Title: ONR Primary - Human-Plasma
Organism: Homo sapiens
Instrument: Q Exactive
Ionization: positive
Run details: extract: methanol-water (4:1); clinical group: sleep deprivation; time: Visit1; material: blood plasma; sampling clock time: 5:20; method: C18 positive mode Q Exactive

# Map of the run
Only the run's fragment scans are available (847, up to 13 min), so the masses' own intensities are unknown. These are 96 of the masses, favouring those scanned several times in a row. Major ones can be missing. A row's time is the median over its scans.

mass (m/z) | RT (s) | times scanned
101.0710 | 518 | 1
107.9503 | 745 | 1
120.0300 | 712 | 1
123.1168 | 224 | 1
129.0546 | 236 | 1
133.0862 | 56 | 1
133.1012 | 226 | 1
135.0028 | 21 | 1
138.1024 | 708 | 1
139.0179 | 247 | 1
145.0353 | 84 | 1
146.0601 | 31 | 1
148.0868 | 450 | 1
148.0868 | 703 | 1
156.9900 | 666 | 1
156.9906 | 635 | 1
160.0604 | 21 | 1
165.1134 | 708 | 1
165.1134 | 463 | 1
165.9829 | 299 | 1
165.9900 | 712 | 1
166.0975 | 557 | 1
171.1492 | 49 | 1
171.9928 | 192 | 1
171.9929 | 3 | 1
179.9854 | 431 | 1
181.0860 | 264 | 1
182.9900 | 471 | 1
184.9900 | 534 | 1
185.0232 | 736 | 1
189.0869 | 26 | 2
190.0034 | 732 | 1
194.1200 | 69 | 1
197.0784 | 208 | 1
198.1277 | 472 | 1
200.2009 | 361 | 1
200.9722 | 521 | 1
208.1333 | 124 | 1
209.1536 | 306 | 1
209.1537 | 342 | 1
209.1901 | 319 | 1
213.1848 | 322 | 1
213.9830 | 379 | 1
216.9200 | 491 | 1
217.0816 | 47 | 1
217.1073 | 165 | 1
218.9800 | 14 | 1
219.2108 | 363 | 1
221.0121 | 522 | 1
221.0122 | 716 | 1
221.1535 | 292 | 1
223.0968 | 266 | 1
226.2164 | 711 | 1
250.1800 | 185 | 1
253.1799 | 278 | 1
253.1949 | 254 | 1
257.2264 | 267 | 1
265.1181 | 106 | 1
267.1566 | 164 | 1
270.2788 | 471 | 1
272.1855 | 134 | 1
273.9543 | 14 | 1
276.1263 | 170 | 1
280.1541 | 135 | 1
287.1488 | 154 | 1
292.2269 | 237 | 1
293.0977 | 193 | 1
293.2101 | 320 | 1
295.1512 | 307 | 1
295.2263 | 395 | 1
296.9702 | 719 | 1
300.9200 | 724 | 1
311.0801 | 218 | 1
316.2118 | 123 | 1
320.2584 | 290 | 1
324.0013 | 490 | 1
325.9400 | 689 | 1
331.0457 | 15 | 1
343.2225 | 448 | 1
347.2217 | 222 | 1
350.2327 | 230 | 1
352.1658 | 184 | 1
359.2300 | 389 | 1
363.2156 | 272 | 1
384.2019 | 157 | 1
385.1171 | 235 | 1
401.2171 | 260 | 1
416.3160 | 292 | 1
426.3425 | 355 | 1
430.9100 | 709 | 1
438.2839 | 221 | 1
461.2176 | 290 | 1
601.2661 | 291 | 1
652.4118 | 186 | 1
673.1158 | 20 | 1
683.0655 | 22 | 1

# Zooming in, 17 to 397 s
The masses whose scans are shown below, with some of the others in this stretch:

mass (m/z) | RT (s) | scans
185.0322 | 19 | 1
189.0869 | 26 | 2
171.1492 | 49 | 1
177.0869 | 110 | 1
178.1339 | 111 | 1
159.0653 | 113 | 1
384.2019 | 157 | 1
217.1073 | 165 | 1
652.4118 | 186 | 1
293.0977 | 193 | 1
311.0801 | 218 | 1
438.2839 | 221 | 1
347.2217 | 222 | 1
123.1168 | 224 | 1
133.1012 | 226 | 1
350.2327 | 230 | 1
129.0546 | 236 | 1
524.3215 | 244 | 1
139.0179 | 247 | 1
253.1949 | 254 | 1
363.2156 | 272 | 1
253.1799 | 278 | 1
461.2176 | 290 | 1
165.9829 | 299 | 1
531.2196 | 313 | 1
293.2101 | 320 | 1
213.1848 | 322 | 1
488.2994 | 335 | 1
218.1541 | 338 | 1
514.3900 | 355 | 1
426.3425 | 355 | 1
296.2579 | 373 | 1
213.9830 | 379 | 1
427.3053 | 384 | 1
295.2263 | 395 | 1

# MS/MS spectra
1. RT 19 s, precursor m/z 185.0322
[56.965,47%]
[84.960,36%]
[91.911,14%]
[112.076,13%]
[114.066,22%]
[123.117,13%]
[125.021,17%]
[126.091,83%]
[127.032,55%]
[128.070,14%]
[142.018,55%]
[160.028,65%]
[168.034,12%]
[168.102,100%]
Best ion formula, uncertain: C5H10KN2O3+. Another ion of the same compound would help confirm this. Some main peaks are unassigned, so the spectrum may be mixed.

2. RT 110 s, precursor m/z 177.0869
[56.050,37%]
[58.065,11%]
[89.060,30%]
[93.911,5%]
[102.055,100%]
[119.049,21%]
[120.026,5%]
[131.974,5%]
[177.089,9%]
Tentatively Ethylenediaminediacetic acid, O=C(O)CNCCNCC(=O)O (C6H12N2O4, [M+H]+).
Structure candidates for C6H12N2O4 [M+H]+, most likely first: Ethylenediaminediacetic acid, O=C(O)CNCCNCC(=O)O 0.69; 2-[2-aminoethyl(carboxymethyl)amino]acetic acid, NCCN(CC(=O)O)CC(=O)O 0.11; other 0.20
Peaks: 56.050 C3H6N+; 58.065 C3H8N+; 89.060 C4H9O2+ (loss of C2H4N2O2); 102.055 C4H8NO2+ (loss of C2H5NO2); 177.089 C6H13N2O4+ precursor

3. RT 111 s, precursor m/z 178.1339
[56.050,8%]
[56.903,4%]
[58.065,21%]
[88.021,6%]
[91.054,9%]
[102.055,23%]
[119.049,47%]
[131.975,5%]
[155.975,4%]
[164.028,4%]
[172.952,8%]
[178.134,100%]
Best ion formula, uncertain: C10H16N3+. This spectrum alone may not be enough to confirm it.

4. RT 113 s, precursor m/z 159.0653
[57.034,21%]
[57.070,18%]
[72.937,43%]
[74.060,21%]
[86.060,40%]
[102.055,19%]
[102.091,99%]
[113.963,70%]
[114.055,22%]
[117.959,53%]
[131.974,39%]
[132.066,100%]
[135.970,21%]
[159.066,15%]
Reads as inorganic or metal-containing ion. A better scan would help confirm this.

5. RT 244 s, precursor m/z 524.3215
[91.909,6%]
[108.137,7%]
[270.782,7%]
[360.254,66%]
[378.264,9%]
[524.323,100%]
Best ion formula, uncertain: C28H46NO8+.
Peaks: 360.254 C22H34NO3+; 378.264 C22H36NO4+; 524.323 C28H46NO8+ precursor

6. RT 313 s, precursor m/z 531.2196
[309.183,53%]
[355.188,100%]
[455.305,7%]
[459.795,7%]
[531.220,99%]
Composition C26H36NaO10+; not identified further.
Peaks: 309.183 C19H26NaO2+; 355.188 C20H28NaO4+; 531.220 C26H36NaO10+ precursor

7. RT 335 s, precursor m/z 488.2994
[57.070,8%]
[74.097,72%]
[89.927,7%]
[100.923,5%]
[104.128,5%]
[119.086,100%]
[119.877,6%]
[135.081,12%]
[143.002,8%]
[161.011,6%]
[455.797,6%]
Candidate ion formulas, none certain: C28H42NO6+, score 0.19. Fragments with one fitting formula: 135.081 C9H11O+, 119.086 C9H11+, 74.097 C4H12N+, 57.070 C4H9+.

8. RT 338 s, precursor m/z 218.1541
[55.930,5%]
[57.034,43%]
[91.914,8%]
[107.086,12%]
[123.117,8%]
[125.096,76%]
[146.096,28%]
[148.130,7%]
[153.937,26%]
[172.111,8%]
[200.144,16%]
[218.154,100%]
Ion C14H20NO+, likely [M+H]+ of C14H19NO; structure open.
Peaks: 57.034 C3H5O+; 107.086 C8H11+; 123.117 C9H15+ (loss of C5H5NO); 125.096 C8H13O+ (loss of C6H7N); 146.096 C10H12N+ (loss of C4H8O); 172.111 C12H14N+ (loss of C2H6O); 200.144 C14H18N+ (loss of H2O); 218.154 C14H20NO+ precursor

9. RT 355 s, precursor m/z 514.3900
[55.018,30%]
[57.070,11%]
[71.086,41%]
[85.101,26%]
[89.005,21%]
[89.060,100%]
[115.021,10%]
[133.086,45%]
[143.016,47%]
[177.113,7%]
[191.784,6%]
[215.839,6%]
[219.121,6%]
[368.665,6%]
Fragments with one fitting formula: 133.086 C6H13O3+, 89.060 C4H9O2+, 85.101 C6H13+, 71.086 C5H11+, 57.070 C4H9+, 55.018 C3H3O+. Possible markers: 133.086 (polyethylene glycol unit), 89.060 (polyethylene glycol unit).

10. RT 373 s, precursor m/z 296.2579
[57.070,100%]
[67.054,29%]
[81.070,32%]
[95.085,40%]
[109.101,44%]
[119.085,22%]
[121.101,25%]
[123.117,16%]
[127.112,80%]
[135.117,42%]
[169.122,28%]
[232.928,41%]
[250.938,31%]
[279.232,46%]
Best ion formula, uncertain: C18H34NO2+.
Peaks: 57.070 C4H9+; 67.054 C5H7+; 81.070 C6H9+; 95.085 C7H11+; 109.101 C8H13+; 119.085 C9H11+; 121.101 C9H13+; 123.117 C9H15+; 127.112 C8H15O+; 135.117 C10H15+; 169.122 C10H17O2+; 279.232 C18H31O2+ (loss of NH3)

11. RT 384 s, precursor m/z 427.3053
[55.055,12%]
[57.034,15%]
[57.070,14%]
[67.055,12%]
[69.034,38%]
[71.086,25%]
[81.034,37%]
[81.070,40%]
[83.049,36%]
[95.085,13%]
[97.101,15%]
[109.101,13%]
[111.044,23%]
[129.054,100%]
Composition C24H43O6+; not identified further.
Structure candidates, most likely first: CCCCCC=CCC=CCCCCCCCC(=O)OC(CO)C1OCC(O)C1O as [M+H]+ 0.09; CCCCCCC(O)CC=CCCCCCCCC(=O)OC(CO)C1OCC(O)C1O as [M+H-H2O]+ 0.04; other 0.87
Peaks: 55.055 C4H7+; 57.034 C3H5O+; 57.070 C4H9+; 67.055 C5H7+; 69.034 C4H5O+; 71.086 C5H11+; 81.034 C5H5O+; 81.070 C6H9+; 83.049 C5H7O+; 95.085 C7H11+; 97.101 C7H13+; 109.101 C8H13+; 111.044 C6H7O2+; 129.054 C6H9O3+

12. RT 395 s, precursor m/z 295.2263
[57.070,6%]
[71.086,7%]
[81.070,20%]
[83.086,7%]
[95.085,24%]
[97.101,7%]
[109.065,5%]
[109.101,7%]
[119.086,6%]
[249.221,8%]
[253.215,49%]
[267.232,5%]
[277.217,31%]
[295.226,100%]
Composition C18H31O3+; not identified further.
Peaks: 57.070 C4H9+; 71.086 C5H11+; 81.070 C6H9+; 83.086 C6H11+; 95.085 C7H11+; 97.101 C7H13+; 109.065 C7H9O+; 109.101 C8H13+; 119.086 C9H11+; 249.221 C17H29O+ (loss of CH2O2); 267.232 C17H31O2+ (loss of CO); 277.217 C18H29O2+ (loss of H2O); 295.226 C18H31O3+ precursor

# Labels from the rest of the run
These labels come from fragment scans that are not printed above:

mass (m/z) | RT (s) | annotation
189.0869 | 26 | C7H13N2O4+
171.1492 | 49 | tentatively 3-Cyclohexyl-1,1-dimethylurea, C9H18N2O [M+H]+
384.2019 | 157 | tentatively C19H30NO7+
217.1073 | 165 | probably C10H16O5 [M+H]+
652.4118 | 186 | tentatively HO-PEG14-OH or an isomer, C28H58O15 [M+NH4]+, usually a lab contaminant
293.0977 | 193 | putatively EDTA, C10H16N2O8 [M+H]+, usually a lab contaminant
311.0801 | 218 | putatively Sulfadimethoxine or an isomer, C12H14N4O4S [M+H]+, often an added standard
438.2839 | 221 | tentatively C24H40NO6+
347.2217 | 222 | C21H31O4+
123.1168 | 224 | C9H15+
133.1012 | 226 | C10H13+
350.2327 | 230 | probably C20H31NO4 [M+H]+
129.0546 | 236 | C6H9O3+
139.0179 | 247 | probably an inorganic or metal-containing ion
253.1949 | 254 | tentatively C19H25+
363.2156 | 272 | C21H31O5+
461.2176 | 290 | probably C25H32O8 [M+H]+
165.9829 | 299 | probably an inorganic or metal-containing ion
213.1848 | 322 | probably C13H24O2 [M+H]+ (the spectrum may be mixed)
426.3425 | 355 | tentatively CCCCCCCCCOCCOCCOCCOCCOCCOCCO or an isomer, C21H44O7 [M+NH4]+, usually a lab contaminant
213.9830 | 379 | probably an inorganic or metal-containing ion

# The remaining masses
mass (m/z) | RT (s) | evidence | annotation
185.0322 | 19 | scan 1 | tentatively C5H10KN2O3+ (the spectrum may be mixed)
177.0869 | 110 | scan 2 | tentatively Ethylenediaminediacetic acid, C6H12N2O4 [M+H]+
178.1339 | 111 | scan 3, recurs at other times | tentatively C10H16N3+ (perhaps background, or a peak's tail)
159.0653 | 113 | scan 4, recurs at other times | probably an inorganic or metal-containing ion (perhaps background, or a peak's tail)
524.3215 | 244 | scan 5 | tentatively C28H46NO8+
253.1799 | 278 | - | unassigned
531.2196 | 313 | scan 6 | C26H36NaO10+
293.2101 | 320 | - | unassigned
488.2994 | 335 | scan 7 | unassigned
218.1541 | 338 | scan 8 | probably C14H19NO [M+H]+
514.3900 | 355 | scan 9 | unassigned
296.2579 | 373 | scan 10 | tentatively C18H34NO2+
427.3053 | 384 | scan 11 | C24H43O6+
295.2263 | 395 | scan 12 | C18H31O3+